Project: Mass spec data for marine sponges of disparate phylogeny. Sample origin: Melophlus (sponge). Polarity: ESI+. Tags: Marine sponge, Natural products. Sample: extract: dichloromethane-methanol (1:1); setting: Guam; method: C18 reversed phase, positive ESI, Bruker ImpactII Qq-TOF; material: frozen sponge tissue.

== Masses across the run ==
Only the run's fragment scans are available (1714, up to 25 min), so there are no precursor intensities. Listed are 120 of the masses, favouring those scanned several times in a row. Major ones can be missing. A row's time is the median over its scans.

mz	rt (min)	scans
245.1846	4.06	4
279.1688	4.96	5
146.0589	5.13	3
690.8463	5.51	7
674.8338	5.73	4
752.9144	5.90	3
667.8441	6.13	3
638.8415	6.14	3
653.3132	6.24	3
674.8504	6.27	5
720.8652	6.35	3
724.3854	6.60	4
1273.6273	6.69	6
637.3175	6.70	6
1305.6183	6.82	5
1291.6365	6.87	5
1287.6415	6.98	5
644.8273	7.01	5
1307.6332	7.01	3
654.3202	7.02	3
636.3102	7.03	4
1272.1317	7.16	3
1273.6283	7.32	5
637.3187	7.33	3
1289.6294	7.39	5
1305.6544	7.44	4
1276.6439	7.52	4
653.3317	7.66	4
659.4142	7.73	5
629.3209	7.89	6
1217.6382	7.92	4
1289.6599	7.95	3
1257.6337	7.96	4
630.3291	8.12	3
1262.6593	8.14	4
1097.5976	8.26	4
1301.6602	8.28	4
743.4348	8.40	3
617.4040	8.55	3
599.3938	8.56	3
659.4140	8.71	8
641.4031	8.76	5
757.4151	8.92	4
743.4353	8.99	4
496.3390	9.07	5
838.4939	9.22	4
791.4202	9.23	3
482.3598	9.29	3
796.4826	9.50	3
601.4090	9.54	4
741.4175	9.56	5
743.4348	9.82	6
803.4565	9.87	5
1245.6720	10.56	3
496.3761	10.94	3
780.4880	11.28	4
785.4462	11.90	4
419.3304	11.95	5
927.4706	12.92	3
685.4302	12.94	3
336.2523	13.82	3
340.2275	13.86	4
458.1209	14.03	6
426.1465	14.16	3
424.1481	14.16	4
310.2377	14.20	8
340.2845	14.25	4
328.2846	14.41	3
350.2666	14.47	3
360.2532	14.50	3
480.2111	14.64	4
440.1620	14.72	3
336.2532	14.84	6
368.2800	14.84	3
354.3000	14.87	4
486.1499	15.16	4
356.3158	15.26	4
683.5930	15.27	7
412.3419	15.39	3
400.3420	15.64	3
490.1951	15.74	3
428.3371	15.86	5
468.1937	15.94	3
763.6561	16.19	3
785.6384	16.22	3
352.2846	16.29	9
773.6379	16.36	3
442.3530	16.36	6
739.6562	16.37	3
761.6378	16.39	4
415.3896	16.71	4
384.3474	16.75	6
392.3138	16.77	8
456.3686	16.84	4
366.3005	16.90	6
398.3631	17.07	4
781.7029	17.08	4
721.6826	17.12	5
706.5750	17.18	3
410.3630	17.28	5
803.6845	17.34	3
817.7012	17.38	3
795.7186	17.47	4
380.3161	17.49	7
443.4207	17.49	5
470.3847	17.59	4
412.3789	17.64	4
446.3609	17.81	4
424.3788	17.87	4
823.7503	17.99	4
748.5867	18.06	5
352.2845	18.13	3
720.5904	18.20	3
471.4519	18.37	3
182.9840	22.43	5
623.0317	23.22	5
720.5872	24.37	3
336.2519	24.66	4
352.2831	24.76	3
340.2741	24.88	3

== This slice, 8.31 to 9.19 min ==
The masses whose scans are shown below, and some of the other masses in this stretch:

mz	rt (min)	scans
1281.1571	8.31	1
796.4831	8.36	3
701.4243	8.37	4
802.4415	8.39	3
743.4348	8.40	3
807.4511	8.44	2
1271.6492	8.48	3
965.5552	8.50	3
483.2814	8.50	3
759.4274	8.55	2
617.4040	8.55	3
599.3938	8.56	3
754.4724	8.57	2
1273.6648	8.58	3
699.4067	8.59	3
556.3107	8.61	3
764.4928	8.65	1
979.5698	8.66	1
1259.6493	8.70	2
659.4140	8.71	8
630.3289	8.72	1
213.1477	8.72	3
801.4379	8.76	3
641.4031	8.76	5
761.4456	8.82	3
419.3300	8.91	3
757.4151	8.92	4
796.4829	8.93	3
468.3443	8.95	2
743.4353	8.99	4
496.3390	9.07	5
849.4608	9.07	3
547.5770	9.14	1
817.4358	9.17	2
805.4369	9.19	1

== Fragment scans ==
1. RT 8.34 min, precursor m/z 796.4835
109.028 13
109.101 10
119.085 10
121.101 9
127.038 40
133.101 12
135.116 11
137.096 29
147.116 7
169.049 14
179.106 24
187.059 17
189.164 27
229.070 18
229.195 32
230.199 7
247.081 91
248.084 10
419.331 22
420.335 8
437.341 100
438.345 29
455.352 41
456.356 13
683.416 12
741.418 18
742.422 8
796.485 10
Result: C42H70NO13+; most likely C42H66O13 as [M+NH4]+. No structure assigned. Class: Prenol lipids.
Peak formulas, by exact mass: 109.028 C6H5O2+; 109.101 C8H13+; 119.085 C9H11+; 121.101 C9H13+; 127.038 C6H7O3+; 133.101 C10H13+; 135.116 C10H15+; 137.096 C9H13O+; 147.116 C11H15+; 169.049 C8H9O4+; 179.106 C11H15O2+; 187.059 C8H11O5+; 189.164 C14H21+; 229.070 C10H13O6+; 229.195 C17H25+; 247.081 C10H15O7+; 419.331 C30H43O+; 437.341 C30H45O2+; 455.352 C30H47O3+; 683.416 C40H59O9+; 796.485 C42H70NO13+ (precursor)

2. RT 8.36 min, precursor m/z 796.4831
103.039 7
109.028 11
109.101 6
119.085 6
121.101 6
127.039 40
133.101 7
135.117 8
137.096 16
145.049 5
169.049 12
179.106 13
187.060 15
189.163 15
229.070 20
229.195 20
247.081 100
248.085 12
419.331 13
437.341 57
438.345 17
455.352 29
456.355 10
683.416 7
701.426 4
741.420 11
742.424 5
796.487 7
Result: C42H70NO13+; most likely C42H66O13 as [M+NH4]+. No structure assigned. Class: Prenol lipids.
Peak formulas, by exact mass: 103.039 C4H7O3+; 109.028 C6H5O2+; 109.101 C8H13+; 119.085 C9H11+; 121.101 C9H13+; 127.039 C6H7O3+; 133.101 C10H13+; 135.117 C10H15+; 137.096 C9H13O+; 145.049 C6H9O4+; 169.049 C8H9O4+; 179.106 C11H15O2+; 187.060 C8H11O5+; 189.163 C14H21+; 229.070 C10H13O6+; 229.195 C17H25+; 247.081 C10H15O7+; 419.331 C30H43O+; 437.341 C30H45O2+; 455.352 C30H47O3+; 683.416 C40H59O9+; 701.426 C40H61O10+; 796.487 C42H70NO13+ (precursor)

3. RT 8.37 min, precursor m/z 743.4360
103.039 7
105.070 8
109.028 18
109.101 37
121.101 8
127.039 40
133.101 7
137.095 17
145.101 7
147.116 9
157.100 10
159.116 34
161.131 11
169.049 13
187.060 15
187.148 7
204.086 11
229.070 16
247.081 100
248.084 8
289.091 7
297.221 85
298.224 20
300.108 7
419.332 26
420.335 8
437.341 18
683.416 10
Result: Appears at about the same time as scan 1, and together they fit one molecule, C42H66O13, as [M+NH4]+ there and [M+H-2H2O]+ here. That would make the ion C42H63O11+.
Peak formulas, by exact mass: 103.039 C4H7O3+; 105.070 C8H9+; 109.028 C6H5O2+; 109.101 C8H13+; 121.101 C9H13+; 127.039 C6H7O3+; 133.101 C10H13+; 137.095 C9H13O+; 145.101 C11H13+; 147.116 C11H15+; 157.100 C12H13+; 159.116 C12H15+; 161.131 C12H17+; 169.049 C8H9O4+; 187.060 C8H11O5+; 187.148 C14H19+; 229.070 C10H13O6+; 247.081 C10H15O7+; 289.091 C12H17O8+; 297.221 C21H29O+; 419.332 C30H43O+; 437.341 C30H45O2+; 683.416 C40H59O9+ loss of C2H4O2

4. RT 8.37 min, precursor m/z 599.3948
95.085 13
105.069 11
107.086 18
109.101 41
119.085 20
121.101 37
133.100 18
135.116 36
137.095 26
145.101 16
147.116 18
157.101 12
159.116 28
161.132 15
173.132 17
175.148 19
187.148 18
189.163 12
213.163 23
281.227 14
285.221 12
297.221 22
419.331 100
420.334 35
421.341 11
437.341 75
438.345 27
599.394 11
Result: Ion formula C36H55O7+; adduct and structure open.
Peak formulas, by exact mass: 95.085 C7H11+; 105.069 C8H9+; 107.086 C8H11+; 109.101 C8H13+; 119.085 C9H11+; 121.101 C9H13+; 133.100 C10H13+; 135.116 C10H15+; 137.095 C9H13O+; 145.101 C11H13+; 147.116 C11H15+; 157.101 C12H13+; 159.116 C12H15+; 161.132 C12H17+; 173.132 C13H17+; 175.148 C13H19+; 187.148 C14H19+; 189.163 C14H21+; 213.163 C16H21+; 281.227 C21H29+; 285.221 C20H29O+; 297.221 C21H29O+; 419.331 C30H43O+ loss of C6H12O6; 437.341 C30H45O2+ loss of C6H10O5; 599.394 C36H55O7+ (precursor)

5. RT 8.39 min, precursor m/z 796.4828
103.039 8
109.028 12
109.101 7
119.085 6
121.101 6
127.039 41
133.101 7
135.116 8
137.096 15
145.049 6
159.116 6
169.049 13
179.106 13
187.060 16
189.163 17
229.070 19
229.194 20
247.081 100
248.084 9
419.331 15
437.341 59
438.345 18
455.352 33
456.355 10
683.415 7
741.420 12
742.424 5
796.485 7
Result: C42H70NO13+; most likely C42H66O13 as [M+NH4]+. No structure assigned. Class: Prenol lipids.
Peak formulas, by exact mass: 103.039 C4H7O3+; 109.028 C6H5O2+; 109.101 C8H13+; 119.085 C9H11+; 121.101 C9H13+; 127.039 C6H7O3+; 133.101 C10H13+; 135.116 C10H15+; 137.096 C9H13O+; 145.049 C6H9O4+; 159.116 C12H15+; 169.049 C8H9O4+; 179.106 C11H15O2+; 187.060 C8H11O5+; 189.163 C14H21+; 229.070 C10H13O6+; 229.194 C17H25+; 247.081 C10H15O7+; 419.331 C30H43O+; 437.341 C30H45O2+; 455.352 C30H47O3+; 683.415 C40H59O9+; 796.485 C42H70NO13+ (precursor)

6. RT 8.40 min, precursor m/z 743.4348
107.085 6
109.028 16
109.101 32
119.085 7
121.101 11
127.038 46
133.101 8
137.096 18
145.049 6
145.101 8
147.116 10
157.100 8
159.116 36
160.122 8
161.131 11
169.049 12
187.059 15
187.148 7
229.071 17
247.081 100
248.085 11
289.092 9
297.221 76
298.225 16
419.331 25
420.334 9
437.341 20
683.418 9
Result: Comes out with scan 1, and the two masses fit one molecule, C42H66O13, as [M+NH4]+ there and [M+H-2H2O]+ here. So this ion is probably C42H63O11+.
Peak formulas, by exact mass: 107.085 C8H11+; 109.028 C6H5O2+; 109.101 C8H13+; 119.085 C9H11+; 121.101 C9H13+; 127.038 C6H7O3+; 133.101 C10H13+; 137.096 C9H13O+; 145.049 C6H9O4+; 145.101 C11H13+; 147.116 C11H15+; 157.100 C12H13+; 159.116 C12H15+; 161.131 C12H17+; 169.049 C8H9O4+; 187.059 C8H11O5+; 187.148 C14H19+; 229.071 C10H13O6+; 247.081 C10H15O7+; 289.092 C12H17O8+; 297.221 C21H29O+; 419.331 C30H43O+; 437.341 C30H45O2+; 683.418 C40H59O9+ loss of C2H4O2

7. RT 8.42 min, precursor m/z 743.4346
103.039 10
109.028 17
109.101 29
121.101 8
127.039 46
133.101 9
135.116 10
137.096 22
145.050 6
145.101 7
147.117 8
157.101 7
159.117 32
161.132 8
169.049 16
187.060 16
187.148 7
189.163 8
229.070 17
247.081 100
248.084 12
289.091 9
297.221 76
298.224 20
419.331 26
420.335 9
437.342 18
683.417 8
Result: Comes out with scan 1, and together they fit one molecule, C42H66O13, as [M+NH4]+ there and [M+H-2H2O]+ here. The ion is then C42H63O11+.
Peak formulas, by exact mass: 103.039 C4H7O3+; 109.028 C6H5O2+; 109.101 C8H13+; 121.101 C9H13+; 127.039 C6H7O3+; 133.101 C10H13+; 135.116 C10H15+; 137.096 C9H13O+; 145.050 C6H9O4+; 145.101 C11H13+; 147.117 C11H15+; 157.101 C12H13+; 159.117 C12H15+; 161.132 C12H17+; 169.049 C8H9O4+; 187.060 C8H11O5+; 187.148 C14H19+; 189.163 C14H21+; 229.070 C10H13O6+; 247.081 C10H15O7+; 289.091 C12H17O8+; 297.221 C21H29O+; 419.331 C30H43O+; 437.342 C30H45O2+; 683.417 C40H59O9+ loss of C2H4O2

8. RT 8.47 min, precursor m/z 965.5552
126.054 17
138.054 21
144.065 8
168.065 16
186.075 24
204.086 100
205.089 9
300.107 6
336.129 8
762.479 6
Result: Sarasinoside N, C50H80N2O16, [M+H]+, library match (level 2). SMILES CC(=O)NC1C(OC2COC(OC3CCC4(C)C5=C(CCC4C3(C)C)C3CCC(C(C)CC(=O)C=C(C)C)C3(C)CC5)C(OC3OC(CO)C(O)C(O)C3NC(C)=O)C2O)OC(CO)C(O)C1O Regioisomers cannot be ruled out by MS2. Compound class: Lipids and lipid-like molecules > Prenol lipids.
Peak formulas, by exact mass: 126.054 C6H8NO2+; 138.054 C7H8NO2+; 144.065 C6H10NO3+; 168.065 C8H10NO3+; 186.075 C8H12NO4+; 204.086 C8H14NO5+; 300.107 C13H18NO7+; 336.129 C13H22NO9+; 762.479 C42H68NO11+

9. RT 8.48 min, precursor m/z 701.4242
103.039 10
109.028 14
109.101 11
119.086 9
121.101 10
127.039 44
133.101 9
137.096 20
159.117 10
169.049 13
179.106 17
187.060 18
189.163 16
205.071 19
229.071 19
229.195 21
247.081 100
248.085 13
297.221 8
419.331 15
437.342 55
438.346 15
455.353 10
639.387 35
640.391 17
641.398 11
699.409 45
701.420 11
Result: Ion formula C40H61O10+; adduct and structure open.
Peak formulas, by exact mass: 103.039 C4H7O3+; 109.028 C6H5O2+; 109.101 C8H13+; 119.086 C9H11+; 121.101 C9H13+; 127.039 C6H7O3+; 133.101 C10H13+; 137.096 C9H13O+; 159.117 C12H15+; 169.049 C8H9O4+; 179.106 C11H15O2+; 187.060 C8H11O5+; 189.163 C14H21+; 205.071 C8H13O6+; 229.071 C10H13O6+; 229.195 C17H25+; 247.081 C10H15O7+; 297.221 C21H29O+; 419.331 C30H43O+; 437.342 C30H45O2+; 455.353 C30H47O3+; 639.387 C38H55O8+ loss of C2H6O2; 641.398 C38H57O8+ loss of C2H4O2; 701.420 C40H61O10+ (precursor)

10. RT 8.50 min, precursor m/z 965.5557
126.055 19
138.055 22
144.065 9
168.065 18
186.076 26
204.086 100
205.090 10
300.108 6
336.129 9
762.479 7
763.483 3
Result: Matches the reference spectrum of Sarasinoside N. Formula C50H80N2O16, ion [M+H]+, structure C(C)(=O)NC1C(OC2C(OC3CCC4(C)C5=C(CCC4C3(C)C)C3CCC(C(C)CC(=O)C=C(C)C)C3(C)CC5)OCC(OC3OC(CO)C(O)C(O)C3NC(C)=O)C2O)OC(CO)C(O)C1O. Stereochemistry is not determined. (Lipids and lipid-like molecules / Prenol lipids).
Peak formulas, by exact mass: 126.055 C6H8NO2+; 138.055 C7H8NO2+; 144.065 C6H10NO3+; 168.065 C8H10NO3+; 186.076 C8H12NO4+; 204.086 C8H14NO5+; 300.108 C13H18NO7+; 336.129 C13H22NO9+; 762.479 C42H68NO11+

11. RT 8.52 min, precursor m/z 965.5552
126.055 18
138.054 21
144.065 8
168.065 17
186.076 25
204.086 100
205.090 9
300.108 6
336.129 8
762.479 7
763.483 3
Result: Level 2: Sarasinoside N | C50H80N2O16 | [M+H]+ | CC(=O)NC1C(OC2COC(OC3CCC4(C)C5=C(CCC4C3(C)C)C3CCC(C(C)CC(=O)C=C(C)C)C3(C)CC5)C(OC3OC(CO)C(O)C(O)C3NC(C)=O)C2O)OC(CO)C(O)C1O No standard was run, so an isomer is possible. Compound class: Lipids and lipid-like molecules > Prenol lipids.
Peak formulas, by exact mass: 126.055 C6H8NO2+; 138.054 C7H8NO2+; 144.065 C6H10NO3+; 168.065 C8H10NO3+; 186.076 C8H12NO4+; 204.086 C8H14NO5+; 300.108 C13H18NO7+; 336.129 C13H22NO9+

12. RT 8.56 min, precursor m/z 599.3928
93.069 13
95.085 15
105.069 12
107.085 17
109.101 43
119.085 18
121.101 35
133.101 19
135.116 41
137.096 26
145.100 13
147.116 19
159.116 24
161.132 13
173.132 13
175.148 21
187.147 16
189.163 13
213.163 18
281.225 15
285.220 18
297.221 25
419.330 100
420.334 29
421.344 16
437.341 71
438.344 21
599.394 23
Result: Ion formula C36H55O7+; adduct and structure open.
Peak formulas, by exact mass: 93.069 C7H9+; 95.085 C7H11+; 105.069 C8H9+; 107.085 C8H11+; 109.101 C8H13+; 119.085 C9H11+; 121.101 C9H13+; 133.101 C10H13+; 135.116 C10H15+; 137.096 C9H13O+; 145.100 C11H13+; 147.116 C11H15+; 159.116 C12H15+; 161.132 C12H17+; 173.132 C13H17+; 175.148 C13H19+; 187.147 C14H19+; 189.163 C14H21+; 213.163 C16H21+; 281.225 C21H29+; 285.220 C20H29O+; 297.221 C21H29O+; 419.330 C30H43O+ loss of C6H12O6; 421.344 C30H45O+ loss of C6H10O6; 437.341 C30H45O2+ loss of C6H10O5; 599.394 C36H55O7+ (precursor)

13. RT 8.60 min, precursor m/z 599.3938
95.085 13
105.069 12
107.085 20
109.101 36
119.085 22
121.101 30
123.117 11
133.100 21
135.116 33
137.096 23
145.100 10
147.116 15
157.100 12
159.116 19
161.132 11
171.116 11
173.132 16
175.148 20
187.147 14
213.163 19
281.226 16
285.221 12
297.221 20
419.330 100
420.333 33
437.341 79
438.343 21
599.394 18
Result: Ion formula C36H55O7+; adduct and structure open.
Peak formulas, by exact mass: 95.085 C7H11+; 105.069 C8H9+; 107.085 C8H11+; 109.101 C8H13+; 119.085 C9H11+; 121.101 C9H13+; 123.117 C9H15+; 133.100 C10H13+; 135.116 C10H15+; 137.096 C9H13O+; 145.100 C11H13+; 147.116 C11H15+; 157.100 C12H13+; 159.116 C12H15+; 161.132 C12H17+; 171.116 C13H15+; 173.132 C13H17+; 175.148 C13H19+; 187.147 C14H19+; 213.163 C16H21+; 281.226 C21H29+; 285.221 C20H29O+; 297.221 C21H29O+; 419.330 C30H43O+ loss of C6H12O6; 437.341 C30H45O2+ loss of C6H10O5; 599.394 C36H55O7+ (precursor)

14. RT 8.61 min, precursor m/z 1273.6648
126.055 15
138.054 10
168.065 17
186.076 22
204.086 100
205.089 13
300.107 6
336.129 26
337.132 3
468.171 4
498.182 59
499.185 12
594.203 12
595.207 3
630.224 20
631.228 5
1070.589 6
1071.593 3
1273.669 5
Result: C62H101N2O25+; most likely C62H100N2O25 as [M+H]+. No structure assigned.
Peak formulas, by exact mass: 126.055 C6H8NO2+; 138.054 C7H8NO2+; 168.065 C8H10NO3+; 186.076 C8H12NO4+; 204.086 C8H14NO5+; 300.107 C13H18NO7+; 336.129 C13H22NO9+; 1273.669 C62H101N2O25+ (precursor)

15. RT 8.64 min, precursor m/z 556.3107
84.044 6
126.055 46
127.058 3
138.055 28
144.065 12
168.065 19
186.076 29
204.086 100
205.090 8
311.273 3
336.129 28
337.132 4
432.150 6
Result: Tentative composition C28H46NO10+.
Peak formulas, by exact mass: 84.044 C4H6NO+; 126.055 C6H8NO2+; 138.055 C7H8NO2+; 144.065 C6H10NO3+; 168.065 C8H10NO3+; 186.076 C8H12NO4+; 204.086 C8H14NO5+; 336.129 C13H22NO9+

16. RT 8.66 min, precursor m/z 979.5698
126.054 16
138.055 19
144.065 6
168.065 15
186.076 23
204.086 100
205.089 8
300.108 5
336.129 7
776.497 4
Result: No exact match. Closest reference: Sarasinoside N, CC(=O)NC1C(OC2COC(OC3CCC4(C)C5=C(CCC4C3(C)C)C3CCC(C(C)CC(=O)C=C(C)C)C3(C)CC5)C(OC3OC(CO)C(O)C(O)C3NC(C)=O)C2O)OC(CO)C(O)C1O ([M+H]+ 965.5581), shifted by +14.0157 (+CH2). That gives C51H82N2O16 ([M+H]+). Reads as one more CH2 (methylated form or homolog).
Peak formulas, by exact mass: 126.054 C6H8NO2+; 138.055 C7H8NO2+; 144.065 C6H10NO3+; 168.065 C8H10NO3+; 186.076 C8H12NO4+; 204.086 C8H14NO5+; 300.108 C13H18NO7+; 336.129 C13H22NO9+

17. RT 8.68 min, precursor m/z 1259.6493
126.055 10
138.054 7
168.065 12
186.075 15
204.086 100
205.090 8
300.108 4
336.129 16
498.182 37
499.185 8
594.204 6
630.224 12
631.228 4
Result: [M+H]+ of Sarasinoside B1 (C61H98N2O25); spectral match. CC(=O)NC1C(OC2COC(OC3CCC4(C)C5=C(CCC4C3(C)C)C3CCC(C(C)CC(=O)C=C(C)C)C3(C)CC5)C(OC3OC(COC4OCC(O)C(O)C4OC4OC(CO)C(O)C(O)C4O)C(O)C(O)C3NC(C)=O)C2O)OC(CO)C(O)C1O Regioisomers cannot be ruled out by MS2. Compound class: Organic oxygen compounds > Organooxygen compounds.
Peak formulas, by exact mass: 126.055 C6H8NO2+; 138.054 C7H8NO2+; 168.065 C8H10NO3+; 186.075 C8H12NO4+; 204.086 C8H14NO5+; 300.108 C13H18NO7+; 336.129 C13H22NO9+

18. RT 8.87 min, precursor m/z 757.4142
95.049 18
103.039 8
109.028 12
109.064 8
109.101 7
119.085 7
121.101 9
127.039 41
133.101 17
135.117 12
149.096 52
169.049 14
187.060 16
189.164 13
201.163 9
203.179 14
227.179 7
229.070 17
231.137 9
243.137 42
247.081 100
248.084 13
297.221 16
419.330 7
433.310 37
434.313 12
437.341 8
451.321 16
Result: Ion formula C42H61O12+; adduct and structure open.
Peak formulas, by exact mass: 95.049 C6H7O+; 103.039 C4H7O3+; 109.028 C6H5O2+; 109.064 C7H9O+; 109.101 C8H13+; 119.085 C9H11+; 121.101 C9H13+; 127.039 C6H7O3+; 133.101 C10H13+; 135.117 C10H15+; 149.096 C10H13O+; 169.049 C8H9O4+; 187.060 C8H11O5+; 189.164 C14H21+; 201.163 C15H21+; 203.179 C15H23+; 227.179 C17H23+; 229.070 C10H13O6+; 231.137 C15H19O2+; 243.137 C16H19O2+; 247.081 C10H15O7+; 297.221 C21H29O+; 419.330 C30H43O+; 433.310 C30H41O2+; 437.341 C30H45O2+; 451.321 C30H43O3+

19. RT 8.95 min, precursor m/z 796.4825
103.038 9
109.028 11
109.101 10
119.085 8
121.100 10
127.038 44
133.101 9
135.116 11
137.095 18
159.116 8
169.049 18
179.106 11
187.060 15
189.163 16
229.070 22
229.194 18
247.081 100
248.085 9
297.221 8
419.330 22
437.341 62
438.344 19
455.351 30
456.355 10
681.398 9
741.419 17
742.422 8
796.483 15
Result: C42H70NO13+; most likely C42H66O13 as [M+NH4]+. No structure assigned. Class: Prenol lipids.
Peak formulas, by exact mass: 103.038 C4H7O3+; 109.028 C6H5O2+; 109.101 C8H13+; 119.085 C9H11+; 121.100 C9H13+; 127.038 C6H7O3+; 133.101 C10H13+; 135.116 C10H15+; 137.095 C9H13O+; 159.116 C12H15+; 169.049 C8H9O4+; 179.106 C11H15O2+; 187.060 C8H11O5+; 189.163 C14H21+; 229.070 C10H13O6+; 229.194 C17H25+; 247.081 C10H15O7+; 297.221 C21H29O+; 419.330 C30H43O+; 437.341 C30H45O2+; 455.351 C30H47O3+; 681.398 C40H57O9+; 796.483 C42H70NO13+ (precursor)

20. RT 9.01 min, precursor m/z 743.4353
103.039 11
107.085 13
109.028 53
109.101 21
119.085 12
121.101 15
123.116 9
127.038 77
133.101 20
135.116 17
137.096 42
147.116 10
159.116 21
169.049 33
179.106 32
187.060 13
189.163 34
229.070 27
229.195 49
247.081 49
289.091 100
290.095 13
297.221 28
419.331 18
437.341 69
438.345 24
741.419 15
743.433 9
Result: Elutes with scan 19, and together they fit one molecule, C42H66O13, as [M+NH4]+ there and [M+H-2H2O]+ here. The ion is then C42H63O11+.
Peak formulas, by exact mass: 103.039 C4H7O3+; 107.085 C8H11+; 109.028 C6H5O2+; 109.101 C8H13+; 119.085 C9H11+; 121.101 C9H13+; 123.116 C9H15+; 127.038 C6H7O3+; 133.101 C10H13+; 135.116 C10H15+; 137.096 C9H13O+; 147.116 C11H15+; 159.116 C12H15+; 169.049 C8H9O4+; 179.106 C11H15O2+; 187.060 C8H11O5+; 189.163 C14H21+; 229.070 C10H13O6+; 229.195 C17H25+; 247.081 C10H15O7+; 289.091 C12H17O8+; 297.221 C21H29O+; 419.331 C30H43O+; 437.341 C30H45O2+; 743.433 C42H63O11+ (precursor)

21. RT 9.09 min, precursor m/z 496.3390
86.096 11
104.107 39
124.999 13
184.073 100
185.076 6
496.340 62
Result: Level 3: LPC 16:0 | C24H50NO7P | [M+H]+. The spectrum gives chain length, not branching or attachment site.
Peak formulas, by exact mass: 86.096 C5H12N+; 104.107 C5H14NO+; 124.999 C2H6O4P+; 184.073 C5H15NO4P+; 496.340 C24H51NO7P+ (precursor)

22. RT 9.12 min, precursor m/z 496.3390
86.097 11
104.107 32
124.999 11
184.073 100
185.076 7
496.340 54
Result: Lipid: LPC 16:0 (C24H50NO7P, [M+H]+).
Peak formulas, by exact mass: 86.097 C5H12N+; 104.107 C5H14NO+; 124.999 C2H6O4P+; 184.073 C5H15NO4P+; 496.340 C24H51NO7P+ (precursor)

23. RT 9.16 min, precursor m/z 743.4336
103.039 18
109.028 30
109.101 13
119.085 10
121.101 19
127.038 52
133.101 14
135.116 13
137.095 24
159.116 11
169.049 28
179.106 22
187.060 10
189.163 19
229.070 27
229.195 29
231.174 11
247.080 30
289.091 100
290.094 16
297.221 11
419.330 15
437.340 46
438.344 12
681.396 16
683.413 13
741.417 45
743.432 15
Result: This mass peaks at the same time as that of scan 19, and together they fit one molecule, C42H66O13, as [M+NH4]+ there and [M+H-2H2O]+ here. So this ion is probably C42H63O11+.
Peak formulas, by exact mass: 103.039 C4H7O3+; 109.028 C6H5O2+; 109.101 C8H13+; 119.085 C9H11+; 121.101 C9H13+; 127.038 C6H7O3+; 133.101 C10H13+; 135.116 C10H15+; 137.095 C9H13O+; 159.116 C12H15+; 169.049 C8H9O4+; 179.106 C11H15O2+; 187.060 C8H11O5+; 189.163 C14H21+; 229.070 C10H13O6+; 229.195 C17H25+; 231.174 C16H23O+; 247.080 C10H15O7+; 289.091 C12H17O8+; 297.221 C21H29O+; 419.330 C30H43O+; 437.340 C30H45O2+; 681.396 C40H57O9+ loss of C2H6O2; 683.413 C40H59O9+ loss of C2H4O2; 743.432 C42H63O11+ (precursor)

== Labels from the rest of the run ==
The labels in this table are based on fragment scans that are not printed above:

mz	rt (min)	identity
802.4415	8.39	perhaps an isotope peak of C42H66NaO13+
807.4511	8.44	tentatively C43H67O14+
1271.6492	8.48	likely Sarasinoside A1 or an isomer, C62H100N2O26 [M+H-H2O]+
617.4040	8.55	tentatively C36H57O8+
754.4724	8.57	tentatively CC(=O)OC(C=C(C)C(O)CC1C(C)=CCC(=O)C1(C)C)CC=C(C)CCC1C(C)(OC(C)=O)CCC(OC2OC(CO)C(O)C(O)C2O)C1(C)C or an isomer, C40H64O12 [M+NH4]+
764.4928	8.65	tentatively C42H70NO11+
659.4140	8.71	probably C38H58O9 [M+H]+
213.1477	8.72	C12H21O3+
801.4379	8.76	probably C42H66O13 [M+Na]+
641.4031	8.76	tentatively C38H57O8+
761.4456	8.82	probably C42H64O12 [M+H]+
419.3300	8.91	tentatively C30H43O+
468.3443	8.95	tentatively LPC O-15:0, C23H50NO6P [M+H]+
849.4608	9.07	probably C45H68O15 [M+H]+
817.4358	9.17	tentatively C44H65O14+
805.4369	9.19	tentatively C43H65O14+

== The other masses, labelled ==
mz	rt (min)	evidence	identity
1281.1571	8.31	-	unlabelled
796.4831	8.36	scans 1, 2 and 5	probably C42H66O13 [M+NH4]+
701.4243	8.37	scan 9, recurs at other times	C40H61O10+ (perhaps background, or a peak's tail)
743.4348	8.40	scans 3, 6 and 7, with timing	probably [M+H-2H2O]+ of the molecule that gives 796.4831 (C42H66O13)
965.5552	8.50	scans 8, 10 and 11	putatively Sarasinoside N or an isomer, C50H80N2O16 [M+H]+
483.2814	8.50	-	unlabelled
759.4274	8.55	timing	probably [M+Na]+ of the molecule that gives 754.4724 (C40H64O12)
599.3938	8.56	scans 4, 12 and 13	C36H55O7+
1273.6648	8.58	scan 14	probably C62H100N2O25 [M+H]+
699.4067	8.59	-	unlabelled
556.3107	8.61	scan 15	tentatively C28H46NO10+
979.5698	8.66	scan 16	probably C51H82N2O16 [M+H]+
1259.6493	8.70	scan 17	putatively Sarasinoside B1 or an isomer, C61H98N2O25 [M+H]+
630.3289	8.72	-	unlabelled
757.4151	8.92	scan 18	C42H61O12+
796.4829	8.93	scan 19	probably C42H66O13 [M+NH4]+
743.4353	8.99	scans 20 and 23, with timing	probably [M+H-2H2O]+ of the molecule that gives 796.4829 (C42H66O13)
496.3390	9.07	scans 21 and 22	LPC 16:0, C24H50NO7P [M+H]+
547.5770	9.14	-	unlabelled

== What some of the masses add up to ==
- At 8.36 min, 2 masses probably come from one molecule, C42H66O13: 796.4831 [M+NH4]+ and 743.4348 [M+H-2H2O]+.
- At 8.57 min, 2 masses probably come from one molecule, tentatively CC(=O)OC(C=C(C)C(O)CC1C(C)=CCC(=O)C1(C)C)CC=C(C)CCC1C(C)(OC(C)=O)CCC(OC2OC(CO)C(O)C(O)C2O)C1(C)C or an isomer (C40H64O12): 754.4724 [M+NH4]+ and 759.4274 [M+Na]+.
- At 8.93 min, 2 masses probably come from one molecule, C42H66O13: 796.4829 [M+NH4]+ and 743.4353 [M+H-2H2O]+.